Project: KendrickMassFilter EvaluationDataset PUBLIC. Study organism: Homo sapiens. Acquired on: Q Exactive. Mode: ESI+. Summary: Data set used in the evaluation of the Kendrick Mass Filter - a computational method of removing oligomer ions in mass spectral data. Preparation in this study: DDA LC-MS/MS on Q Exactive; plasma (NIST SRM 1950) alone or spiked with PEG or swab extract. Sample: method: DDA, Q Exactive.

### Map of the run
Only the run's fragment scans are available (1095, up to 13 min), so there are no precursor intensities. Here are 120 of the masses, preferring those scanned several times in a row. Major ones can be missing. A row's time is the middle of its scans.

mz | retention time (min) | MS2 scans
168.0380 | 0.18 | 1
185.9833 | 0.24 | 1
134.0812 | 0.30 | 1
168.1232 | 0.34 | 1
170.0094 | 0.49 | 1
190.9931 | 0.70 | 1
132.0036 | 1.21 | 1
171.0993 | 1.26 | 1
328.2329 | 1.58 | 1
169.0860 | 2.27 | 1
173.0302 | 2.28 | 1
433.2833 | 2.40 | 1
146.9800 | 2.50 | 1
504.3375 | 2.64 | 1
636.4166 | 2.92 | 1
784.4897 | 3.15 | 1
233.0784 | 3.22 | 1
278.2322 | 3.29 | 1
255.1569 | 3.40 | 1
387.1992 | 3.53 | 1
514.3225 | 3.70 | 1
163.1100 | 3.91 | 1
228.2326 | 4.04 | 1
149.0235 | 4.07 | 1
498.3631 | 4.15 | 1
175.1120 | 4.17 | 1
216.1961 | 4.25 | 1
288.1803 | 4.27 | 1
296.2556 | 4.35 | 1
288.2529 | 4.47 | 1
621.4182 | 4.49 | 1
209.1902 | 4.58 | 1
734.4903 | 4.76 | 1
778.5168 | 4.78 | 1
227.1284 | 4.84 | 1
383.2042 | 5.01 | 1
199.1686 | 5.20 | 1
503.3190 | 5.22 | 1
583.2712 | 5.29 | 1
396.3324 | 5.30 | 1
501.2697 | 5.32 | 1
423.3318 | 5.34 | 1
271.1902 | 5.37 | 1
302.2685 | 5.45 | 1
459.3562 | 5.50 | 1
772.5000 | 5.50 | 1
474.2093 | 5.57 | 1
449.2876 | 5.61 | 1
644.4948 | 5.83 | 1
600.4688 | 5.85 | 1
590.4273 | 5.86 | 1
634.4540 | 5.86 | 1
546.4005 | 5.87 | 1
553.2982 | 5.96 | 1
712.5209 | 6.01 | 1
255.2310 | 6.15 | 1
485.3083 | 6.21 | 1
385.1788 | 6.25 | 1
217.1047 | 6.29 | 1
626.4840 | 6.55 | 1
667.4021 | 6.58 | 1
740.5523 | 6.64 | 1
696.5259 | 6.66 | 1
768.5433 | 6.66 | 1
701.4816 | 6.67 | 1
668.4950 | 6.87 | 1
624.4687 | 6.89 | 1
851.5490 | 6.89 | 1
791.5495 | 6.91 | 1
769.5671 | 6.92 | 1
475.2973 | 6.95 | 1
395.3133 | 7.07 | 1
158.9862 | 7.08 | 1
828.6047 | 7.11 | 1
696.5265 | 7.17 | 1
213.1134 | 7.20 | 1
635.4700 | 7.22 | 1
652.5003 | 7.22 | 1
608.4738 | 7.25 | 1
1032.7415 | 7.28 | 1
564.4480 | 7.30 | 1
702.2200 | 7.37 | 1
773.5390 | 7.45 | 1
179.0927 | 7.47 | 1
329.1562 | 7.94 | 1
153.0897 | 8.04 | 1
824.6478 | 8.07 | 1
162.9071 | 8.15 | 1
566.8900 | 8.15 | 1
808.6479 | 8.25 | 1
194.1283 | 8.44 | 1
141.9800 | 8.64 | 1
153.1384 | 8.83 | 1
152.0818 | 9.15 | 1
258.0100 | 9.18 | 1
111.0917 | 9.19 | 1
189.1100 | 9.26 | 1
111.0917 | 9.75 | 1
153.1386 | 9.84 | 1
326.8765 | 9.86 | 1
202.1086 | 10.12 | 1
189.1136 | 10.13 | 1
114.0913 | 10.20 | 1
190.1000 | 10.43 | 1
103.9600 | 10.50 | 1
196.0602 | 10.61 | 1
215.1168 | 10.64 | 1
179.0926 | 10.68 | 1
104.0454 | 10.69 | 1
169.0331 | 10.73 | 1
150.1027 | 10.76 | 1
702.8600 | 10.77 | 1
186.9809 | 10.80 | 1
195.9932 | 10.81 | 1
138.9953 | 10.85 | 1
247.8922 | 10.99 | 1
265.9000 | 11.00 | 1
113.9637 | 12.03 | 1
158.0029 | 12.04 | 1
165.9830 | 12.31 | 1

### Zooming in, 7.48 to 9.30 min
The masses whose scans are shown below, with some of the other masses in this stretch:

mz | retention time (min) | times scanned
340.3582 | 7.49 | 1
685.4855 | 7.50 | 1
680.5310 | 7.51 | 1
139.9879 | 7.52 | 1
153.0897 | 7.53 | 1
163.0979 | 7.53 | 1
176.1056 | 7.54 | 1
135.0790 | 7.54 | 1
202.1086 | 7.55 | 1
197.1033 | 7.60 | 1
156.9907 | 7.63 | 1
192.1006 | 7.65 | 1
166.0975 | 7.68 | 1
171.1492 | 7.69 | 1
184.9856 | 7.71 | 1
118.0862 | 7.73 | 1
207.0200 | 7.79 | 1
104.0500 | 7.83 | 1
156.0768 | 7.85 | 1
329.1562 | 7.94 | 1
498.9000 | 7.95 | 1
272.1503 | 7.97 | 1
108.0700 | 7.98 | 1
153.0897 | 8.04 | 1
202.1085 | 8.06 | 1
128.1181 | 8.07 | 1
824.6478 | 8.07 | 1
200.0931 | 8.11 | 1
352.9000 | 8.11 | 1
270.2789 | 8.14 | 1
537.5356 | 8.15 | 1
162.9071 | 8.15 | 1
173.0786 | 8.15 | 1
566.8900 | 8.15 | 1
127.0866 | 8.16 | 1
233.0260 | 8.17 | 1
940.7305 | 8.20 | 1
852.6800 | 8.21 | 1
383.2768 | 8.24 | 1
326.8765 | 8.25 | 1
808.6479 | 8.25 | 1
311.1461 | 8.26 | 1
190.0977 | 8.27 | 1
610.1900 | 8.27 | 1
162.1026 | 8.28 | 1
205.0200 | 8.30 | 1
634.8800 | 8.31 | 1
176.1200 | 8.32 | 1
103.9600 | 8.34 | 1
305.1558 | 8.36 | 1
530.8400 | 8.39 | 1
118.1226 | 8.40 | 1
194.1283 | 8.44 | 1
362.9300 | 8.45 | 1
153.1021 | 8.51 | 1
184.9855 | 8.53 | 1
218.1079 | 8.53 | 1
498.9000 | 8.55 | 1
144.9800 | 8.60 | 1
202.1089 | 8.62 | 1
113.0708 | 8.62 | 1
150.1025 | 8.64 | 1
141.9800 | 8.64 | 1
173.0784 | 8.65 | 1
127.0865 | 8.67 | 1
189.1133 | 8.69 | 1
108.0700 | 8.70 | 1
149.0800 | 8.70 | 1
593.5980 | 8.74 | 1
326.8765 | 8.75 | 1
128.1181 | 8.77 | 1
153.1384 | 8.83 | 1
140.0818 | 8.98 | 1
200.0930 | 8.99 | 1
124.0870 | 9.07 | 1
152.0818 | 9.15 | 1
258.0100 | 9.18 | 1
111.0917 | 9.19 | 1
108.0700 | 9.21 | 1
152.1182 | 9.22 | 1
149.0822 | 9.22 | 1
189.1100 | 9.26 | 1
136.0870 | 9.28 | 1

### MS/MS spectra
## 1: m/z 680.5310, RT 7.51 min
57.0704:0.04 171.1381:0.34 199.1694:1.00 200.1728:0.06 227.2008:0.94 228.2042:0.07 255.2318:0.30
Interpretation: Likely formula C36H70O10 ([M+NH4]+, ion C36H74NO10+). Class: Fatty Acyls.
Annotated peaks: 57.0704: C4H9+; 171.1381: C10H19O2+; 199.1694: C12H23O2+; 227.2008: C14H27O2+; 255.2318: C16H31O2+
Candidates for C36H70O10 [M+NH4]+, with the chance of each: CCCCCCCCCCCC(=O)OCCOCCOCCOCCOCCOCCOCCOC(=O)CCCCCCCCC: 0.50; CCCCCCCCCCCCCC(=O)OCCOCCOCCOCCOCCOCCOCCOC(=O)CCCCCCC (in silico): 0.06; none of these: 0.44

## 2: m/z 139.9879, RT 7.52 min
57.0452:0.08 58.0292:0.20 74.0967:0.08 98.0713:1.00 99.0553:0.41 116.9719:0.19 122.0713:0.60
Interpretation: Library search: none. No confident formula.

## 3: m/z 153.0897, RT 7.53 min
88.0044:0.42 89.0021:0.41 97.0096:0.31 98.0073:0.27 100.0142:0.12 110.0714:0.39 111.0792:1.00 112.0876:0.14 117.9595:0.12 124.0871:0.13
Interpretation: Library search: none. No confident formula. Neutral losses: C2H2O to 111.0792. Low-mass fragments fit 124.0871 C6H10N3+, 110.0714 C5H8N3+. Possible markers: 110.0714 (histidine immonium).

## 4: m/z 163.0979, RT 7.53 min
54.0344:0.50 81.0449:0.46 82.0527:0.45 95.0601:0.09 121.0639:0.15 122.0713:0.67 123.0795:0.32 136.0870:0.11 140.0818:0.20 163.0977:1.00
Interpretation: Ion formula C8H11N4+; adduct and structure open.
Annotated peaks: 54.0344: C3H4N+ (C5H7N3 lost); 81.0449: C4H5N2+ (C4H6N2 lost); 95.0601: C5H7N2+ (C3H4N2 lost); 121.0639: C6H7N3+•; 122.0713: C6H8N3+ (C2H3N lost); 123.0795: C6H9N3+•; 136.0870: C7H10N3+ (HCN lost); 163.0977: C8H11N4+ precursor

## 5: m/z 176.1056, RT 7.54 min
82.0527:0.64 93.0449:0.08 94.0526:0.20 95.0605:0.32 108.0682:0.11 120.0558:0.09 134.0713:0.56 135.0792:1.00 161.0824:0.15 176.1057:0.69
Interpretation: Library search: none. No confident formula. Low-mass fragments fit 161.0824 C8H9N4+, 134.0713 C7H8N3+, 120.0558 C6H6N3+.

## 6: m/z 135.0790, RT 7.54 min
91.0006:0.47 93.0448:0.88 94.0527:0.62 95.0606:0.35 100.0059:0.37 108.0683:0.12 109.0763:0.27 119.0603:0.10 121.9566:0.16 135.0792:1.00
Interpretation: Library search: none. No confident formula. Neutral losses: HCN to 108.0683. Low-mass fragments fit 119.0603 C7H7N2+, 95.0606 C5H7N2+, 93.0448 C5H5N2+.

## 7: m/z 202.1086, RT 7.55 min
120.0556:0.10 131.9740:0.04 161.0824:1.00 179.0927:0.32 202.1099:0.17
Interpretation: Ion formula C10H12N5+; adduct and structure open. A better scan would help confirm this.
Annotated peaks: 120.0556: C6H6N3+ (C4H6N2 lost); 161.0824: C8H9N4+ (C2H3N lost); 202.1099: C10H12N5+ precursor

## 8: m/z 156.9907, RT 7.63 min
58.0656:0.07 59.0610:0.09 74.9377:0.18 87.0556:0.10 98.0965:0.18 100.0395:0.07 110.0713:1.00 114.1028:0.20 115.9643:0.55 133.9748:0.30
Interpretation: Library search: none. No confident formula.

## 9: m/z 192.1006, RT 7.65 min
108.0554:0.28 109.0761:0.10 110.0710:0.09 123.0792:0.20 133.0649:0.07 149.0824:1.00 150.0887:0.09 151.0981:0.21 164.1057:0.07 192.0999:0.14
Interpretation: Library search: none. No confident formula. Low-mass fragments fit 151.0981 C7H11N4+, 149.0824 C7H9N4+.

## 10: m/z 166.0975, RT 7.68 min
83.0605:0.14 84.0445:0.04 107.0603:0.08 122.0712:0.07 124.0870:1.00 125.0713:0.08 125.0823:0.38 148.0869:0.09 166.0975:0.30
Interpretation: Likely formula C8H11N3O ([M+H]+, ion C8H12N3O+).
Annotated peaks: 83.0605: C4H7N2+ (C4H5NO lost); 84.0445: C4H6NO+ (C4H6N2 lost); 107.0603: C6H7N2+ (C2H5NO lost); 122.0712: C6H8N3+ (C2H4O lost); 124.0870: C6H10N3+ (C2H2O lost); 125.0713: C6H9N2O+ (C2H3N lost); 148.0869: C8H10N3+ (H2O lost); 166.0975: C8H12N3O+ precursor
Candidates for C8H11N3O [M+H]+, with the chance of each: N-(2,5-dimethylpyrimidin-4-yl)acetamide, CC(=O)Nc1nc(C)ncc1C (in silico): 0.09; CC(=O)Nc1cnc(C)nc1C (in silico): 0.04; CC(=O)Nc1nc(C)cnc1C (in silico): 0.04; none of these: 0.83

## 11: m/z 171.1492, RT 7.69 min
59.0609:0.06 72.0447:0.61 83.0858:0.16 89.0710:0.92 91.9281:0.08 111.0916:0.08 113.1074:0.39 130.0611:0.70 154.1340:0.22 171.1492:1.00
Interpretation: Tentatively 3-Cyclohexyl-1,1-dimethylurea, CN(C)C(=O)NC1CCCCC1 (C9H18N2O, [M+H]+).
Annotated peaks: 59.0609: C2H7N2+ (C7H12O lost); 72.0447: C3H6NO+ (C6H13N lost); 83.0858: C6H11+ (C3H8N2O lost); 89.0710: C3H9N2O+ (C6H10 lost); 111.0916: C6H11N2+ (C3H8O lost); 113.1074: C6H13N2+ (C3H6O lost); 171.1492: C9H19N2O+ precursor
Candidates for C9H18N2O [M+H]+, with the chance of each: 3-Cyclohexyl-1,1-dimethylurea, CN(C)C(=O)NC1CCCCC1: 0.65; none of these: 0.35

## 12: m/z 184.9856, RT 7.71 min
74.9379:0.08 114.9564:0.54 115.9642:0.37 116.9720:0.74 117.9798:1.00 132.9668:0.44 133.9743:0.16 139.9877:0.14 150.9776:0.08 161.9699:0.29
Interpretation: Reads as inorganic or metal-containing ion.

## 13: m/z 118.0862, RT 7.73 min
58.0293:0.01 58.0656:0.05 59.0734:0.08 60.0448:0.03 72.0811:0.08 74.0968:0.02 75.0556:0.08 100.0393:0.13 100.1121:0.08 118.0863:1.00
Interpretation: Ion formula C5H12NO2+; adduct and structure open.

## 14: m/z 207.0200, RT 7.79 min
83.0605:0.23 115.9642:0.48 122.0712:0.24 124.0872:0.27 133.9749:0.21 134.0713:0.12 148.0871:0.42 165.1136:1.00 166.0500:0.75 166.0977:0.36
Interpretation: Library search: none. No confident formula.

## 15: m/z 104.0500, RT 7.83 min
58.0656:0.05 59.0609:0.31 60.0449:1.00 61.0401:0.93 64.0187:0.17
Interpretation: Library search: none. No confident formula. Low-mass fragments fit 64.0187 C4H2N+.

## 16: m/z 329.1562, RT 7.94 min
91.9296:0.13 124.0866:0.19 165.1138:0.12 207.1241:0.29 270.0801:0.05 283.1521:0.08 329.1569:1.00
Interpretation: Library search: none. No confident formula. Neutral losses: CH2O2 to 283.1521. Low-mass fragments fit 165.1138 C8H13N4+, 124.0866 C6H10N3+.

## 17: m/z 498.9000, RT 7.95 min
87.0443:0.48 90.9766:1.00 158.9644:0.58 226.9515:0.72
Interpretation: Reads as salt cluster ion.

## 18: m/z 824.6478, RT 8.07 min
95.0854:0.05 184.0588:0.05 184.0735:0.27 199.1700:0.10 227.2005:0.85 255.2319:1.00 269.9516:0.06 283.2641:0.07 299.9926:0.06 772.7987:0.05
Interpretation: Best ion formula, uncertain: C44H90NO12+.
Annotated peaks: 95.0854: C7H11+; 199.1700: C12H23O2+; 227.2005: C14H27O2+; 255.2319: C16H31O2+; 283.2641: C18H35O2+
Candidates for C44H86O12 [M+NH4]+, with the chance of each: CCCCCCCCCCCCCC(=O)OCCOCCOCCOCCOCCOCCOCCOCCOCCOC(=O)CCCCCCCCCCC (in silico): 0.22; none of these: 0.78

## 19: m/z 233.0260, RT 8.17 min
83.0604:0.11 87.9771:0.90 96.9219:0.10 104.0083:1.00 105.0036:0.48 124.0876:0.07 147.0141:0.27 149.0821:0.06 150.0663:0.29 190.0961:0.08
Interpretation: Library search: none. No confident formula.

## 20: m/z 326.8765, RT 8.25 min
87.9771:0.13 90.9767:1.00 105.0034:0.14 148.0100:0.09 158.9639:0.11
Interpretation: Reads as inorganic or metal-containing ion.

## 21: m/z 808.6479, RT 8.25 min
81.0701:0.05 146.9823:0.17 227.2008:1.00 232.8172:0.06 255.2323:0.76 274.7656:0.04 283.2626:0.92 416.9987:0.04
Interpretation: [M+NH4]+ of C44H86O11; a weak lead is CCCCCCCCCCCCCCCC(=O)OCCOCCOCCOCCOCCOCCOCCOCCOC(=O)CCCCCCCCCCC or something close to it. Class: Glycerolipids.
Annotated peaks: 81.0701: C6H9+; 227.2008: C14H27O2+; 255.2323: C16H31O2+; 283.2626: C18H35O2+

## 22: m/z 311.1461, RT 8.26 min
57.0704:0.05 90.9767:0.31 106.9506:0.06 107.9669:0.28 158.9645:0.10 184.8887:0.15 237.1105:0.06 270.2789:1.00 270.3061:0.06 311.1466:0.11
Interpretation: Best ion formula, uncertain: C14H24NaO6+. The call may need more than this one scan. Much of the strong signal is not assigned to this ion.

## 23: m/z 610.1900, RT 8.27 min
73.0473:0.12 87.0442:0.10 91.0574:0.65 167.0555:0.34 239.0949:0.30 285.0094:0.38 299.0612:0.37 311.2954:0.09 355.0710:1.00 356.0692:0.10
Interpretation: Reads as siloxane background ion.

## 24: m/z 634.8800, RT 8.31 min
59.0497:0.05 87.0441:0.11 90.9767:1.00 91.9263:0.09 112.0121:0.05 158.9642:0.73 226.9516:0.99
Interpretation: Reads as salt cluster ion.

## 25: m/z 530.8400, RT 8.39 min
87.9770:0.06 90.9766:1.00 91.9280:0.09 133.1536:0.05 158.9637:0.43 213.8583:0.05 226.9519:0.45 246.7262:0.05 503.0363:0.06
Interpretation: Likely salt cluster ion: C5H9O12Cl2Na7K+.

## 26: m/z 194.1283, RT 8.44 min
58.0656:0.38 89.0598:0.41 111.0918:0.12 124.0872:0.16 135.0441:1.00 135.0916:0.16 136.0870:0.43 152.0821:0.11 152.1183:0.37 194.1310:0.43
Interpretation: Best ion formula, uncertain: C10H16N3O+. Another ion of the same compound would help confirm this.
Annotated peaks: 58.0656: C3H8N+ (C7H8N2O lost); 111.0918: C6H11N2+ (C4H5NO lost); 124.0872: C6H10N3+ (C4H6O lost); 135.0916: C8H11N2+ (C2H5NO lost); 136.0870: C7H10N3+ (C3H6O lost); 152.0821: C7H10N3O+ (C3H6 lost); 152.1183: C8H14N3+ (C2H2O lost); 194.1310: C10H16N3O+ precursor

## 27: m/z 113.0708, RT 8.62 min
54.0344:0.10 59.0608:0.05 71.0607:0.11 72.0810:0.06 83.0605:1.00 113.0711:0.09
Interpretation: Likely formula C5H8N2O ([M+H]+, ion C5H9N2O+).
Annotated peaks: 54.0344: C3H4N+ (C2H5NO lost); 59.0608: C2H7N2+ (C3H2O lost); 71.0607: C3H7N2+ (C2H2O lost); 83.0605: C4H7N2+ (CH2O lost); 113.0711: C5H9N2O+ precursor

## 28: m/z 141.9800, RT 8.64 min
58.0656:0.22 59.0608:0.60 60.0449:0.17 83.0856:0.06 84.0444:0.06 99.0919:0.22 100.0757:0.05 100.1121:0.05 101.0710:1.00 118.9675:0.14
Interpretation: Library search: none. No confident formula.

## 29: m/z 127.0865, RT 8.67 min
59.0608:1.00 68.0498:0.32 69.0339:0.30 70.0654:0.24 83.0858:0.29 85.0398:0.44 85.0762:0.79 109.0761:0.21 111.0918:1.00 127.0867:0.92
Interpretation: Ion formula C6H11N2O+; adduct and structure open.
Annotated peaks: 59.0608: C2H7N2+ (C4H4O lost); 68.0498: C4H6N+ (C2H5NO lost); 69.0339: C4H5O+ (C2H6N2 lost); 70.0654: C4H8N+ (C2H3NO lost); 85.0398: C3H5N2O+ (C3H6 lost); 85.0762: C4H9N2+ (C2H2O lost); 109.0761: C6H9N2+ (H2O lost); 127.0867: C6H11N2O+ precursor

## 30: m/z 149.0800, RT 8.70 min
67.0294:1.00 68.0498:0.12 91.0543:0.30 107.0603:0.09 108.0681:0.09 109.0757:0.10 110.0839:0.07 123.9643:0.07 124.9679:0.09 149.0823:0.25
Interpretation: Likely formula C7H8N4 ([M+H]+, ion C7H9N4+).
Annotated peaks: 67.0294: C3H3N2+ (C4H6N2 lost); 68.0498: C4H6N+ (C3H3N3 lost); 107.0603: C6H7N2+ (CH2N2 lost); 109.0757: C6H9N2+ (CN2 lost); 149.0823: C7H9N4+ precursor

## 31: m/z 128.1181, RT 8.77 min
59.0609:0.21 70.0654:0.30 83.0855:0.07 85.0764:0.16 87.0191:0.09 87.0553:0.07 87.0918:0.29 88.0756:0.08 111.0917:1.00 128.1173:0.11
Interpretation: Ion formula C6H14N3+; adduct and structure open.
Annotated peaks: 59.0609: C2H7N2+ (C4H7N lost); 70.0654: C4H8N+ (C2H6N2 lost); 85.0764: C4H9N2+ (C2H5N lost); 87.0918: C4H11N2+ (C2H3N lost); 111.0917: C6H11N2+ (NH3 lost); 128.1173: C6H14N3+ precursor
Candidates for C6H13N3 [M+H]+, with the chance of each: (2-methyl-1,4,5,6-tetrahydropyrimidin-6-yl)methanamine, CC1=NCCC(CN)N1: 0.06; 3-(3-aminopropylamino)propanenitrile, N#CCCNCCCN: 0.06; none of these: 0.88

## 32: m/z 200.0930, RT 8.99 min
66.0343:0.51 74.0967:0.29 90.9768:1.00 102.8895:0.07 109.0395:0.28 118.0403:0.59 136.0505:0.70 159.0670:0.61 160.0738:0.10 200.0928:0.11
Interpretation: Ion formula C10H10N5+; adduct and structure open. A better scan would help confirm this.

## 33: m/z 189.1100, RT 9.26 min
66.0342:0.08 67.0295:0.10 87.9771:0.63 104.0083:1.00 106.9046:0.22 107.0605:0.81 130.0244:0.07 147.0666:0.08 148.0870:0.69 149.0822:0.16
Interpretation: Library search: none. No confident formula. Low-mass fragments fit 107.0605 C6H7N2+, 67.0295 C3H3N2+, 66.0342 C4H4N+.

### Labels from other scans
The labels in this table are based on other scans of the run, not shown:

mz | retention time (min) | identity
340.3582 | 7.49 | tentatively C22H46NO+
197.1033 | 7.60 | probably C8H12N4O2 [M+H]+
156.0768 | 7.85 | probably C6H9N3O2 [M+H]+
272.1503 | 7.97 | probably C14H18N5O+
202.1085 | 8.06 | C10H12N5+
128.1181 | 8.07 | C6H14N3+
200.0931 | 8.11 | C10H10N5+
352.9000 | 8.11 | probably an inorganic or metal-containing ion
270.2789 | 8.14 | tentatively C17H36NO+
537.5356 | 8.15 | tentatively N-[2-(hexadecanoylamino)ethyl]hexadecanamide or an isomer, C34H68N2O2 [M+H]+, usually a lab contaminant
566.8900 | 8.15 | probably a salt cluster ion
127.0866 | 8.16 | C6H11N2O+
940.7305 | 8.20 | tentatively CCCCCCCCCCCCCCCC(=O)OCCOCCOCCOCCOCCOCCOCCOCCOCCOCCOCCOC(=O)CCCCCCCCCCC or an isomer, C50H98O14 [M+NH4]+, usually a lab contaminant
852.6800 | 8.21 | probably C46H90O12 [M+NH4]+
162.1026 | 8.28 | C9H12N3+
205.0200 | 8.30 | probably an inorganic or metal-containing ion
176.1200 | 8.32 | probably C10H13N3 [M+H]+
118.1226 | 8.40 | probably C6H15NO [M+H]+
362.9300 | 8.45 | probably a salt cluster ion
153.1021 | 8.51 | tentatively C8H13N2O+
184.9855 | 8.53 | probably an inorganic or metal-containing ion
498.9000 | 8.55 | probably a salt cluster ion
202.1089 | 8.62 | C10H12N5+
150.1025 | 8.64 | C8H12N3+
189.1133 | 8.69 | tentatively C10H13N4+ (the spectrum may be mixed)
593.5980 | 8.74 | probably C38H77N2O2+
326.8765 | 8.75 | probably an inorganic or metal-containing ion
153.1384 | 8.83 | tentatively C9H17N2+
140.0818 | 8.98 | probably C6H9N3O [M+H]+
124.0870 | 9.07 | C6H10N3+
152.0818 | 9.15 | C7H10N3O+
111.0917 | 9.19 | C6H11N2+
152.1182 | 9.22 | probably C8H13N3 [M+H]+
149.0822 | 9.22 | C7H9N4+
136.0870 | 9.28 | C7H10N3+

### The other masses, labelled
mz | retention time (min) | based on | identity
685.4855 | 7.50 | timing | probably [M+Na]+ of the molecule that gives 680.5310 (C36H70O10)
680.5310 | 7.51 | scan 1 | probably C36H70O10 [M+NH4]+
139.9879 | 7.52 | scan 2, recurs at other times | not assigned (perhaps background, or a peak's tail)
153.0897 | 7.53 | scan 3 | not assigned
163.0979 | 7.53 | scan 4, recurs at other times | C8H11N4+ (perhaps background, or a peak's tail)
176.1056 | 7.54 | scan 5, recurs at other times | not assigned (perhaps background, or a peak's tail)
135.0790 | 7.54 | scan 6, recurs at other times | not assigned (perhaps background, or a peak's tail)
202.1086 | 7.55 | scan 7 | probably C10H12N5+
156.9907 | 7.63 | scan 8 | not assigned
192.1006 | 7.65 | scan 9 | not assigned
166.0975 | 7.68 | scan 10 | probably C8H11N3O [M+H]+
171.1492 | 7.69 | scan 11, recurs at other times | tentatively 3-Cyclohexyl-1,1-dimethylurea, C9H18N2O [M+H]+ (perhaps background, or a peak's tail)
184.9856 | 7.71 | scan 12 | probably an inorganic or metal-containing ion
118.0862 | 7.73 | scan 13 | probably C5H12NO2+
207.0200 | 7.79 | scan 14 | not assigned
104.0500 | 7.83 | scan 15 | not assigned
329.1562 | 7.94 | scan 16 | not assigned
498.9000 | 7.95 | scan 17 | probably a salt cluster ion
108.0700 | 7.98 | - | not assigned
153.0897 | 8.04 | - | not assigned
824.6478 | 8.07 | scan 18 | tentatively C44H90NO12+
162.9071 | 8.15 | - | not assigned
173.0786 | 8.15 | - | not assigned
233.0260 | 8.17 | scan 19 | not assigned
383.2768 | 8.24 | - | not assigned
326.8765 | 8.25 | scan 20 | probably an inorganic or metal-containing ion
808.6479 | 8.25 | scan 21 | tentatively CCCCCCCCCCCCCCCC(=O)OCCOCCOCCOCCOCCOCCOCCOCCOC(=O)CCCCCCCCCCC or an isomer, C44H86O11 [M+NH4]+, usually a lab contaminant
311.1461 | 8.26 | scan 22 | tentatively C14H24NaO6+ (the spectrum may be mixed)
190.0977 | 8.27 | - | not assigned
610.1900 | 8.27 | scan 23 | probably a siloxane background ion
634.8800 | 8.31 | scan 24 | probably a salt cluster ion
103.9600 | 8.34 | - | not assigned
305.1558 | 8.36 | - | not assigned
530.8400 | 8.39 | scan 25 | probably a salt cluster ion
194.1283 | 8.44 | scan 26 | tentatively C10H16N3O+
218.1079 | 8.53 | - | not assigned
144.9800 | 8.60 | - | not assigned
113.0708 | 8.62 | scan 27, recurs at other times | probably C5H8N2O [M+H]+ (perhaps background, or a peak's tail)
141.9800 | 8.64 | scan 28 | not assigned
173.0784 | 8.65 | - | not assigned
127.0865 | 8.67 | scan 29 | C6H11N2O+
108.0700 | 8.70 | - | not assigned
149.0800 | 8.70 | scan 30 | probably C7H8N4 [M+H]+
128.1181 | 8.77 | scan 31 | C6H14N3+
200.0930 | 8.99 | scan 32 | probably C10H10N5+
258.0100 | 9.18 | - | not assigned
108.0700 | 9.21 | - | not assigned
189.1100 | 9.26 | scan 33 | not assigned

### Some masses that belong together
- At 7.51 min, 2 masses probably come from one molecule, C36H70O10: 680.5310 [M+NH4]+ and 685.4855 [M+Na]+.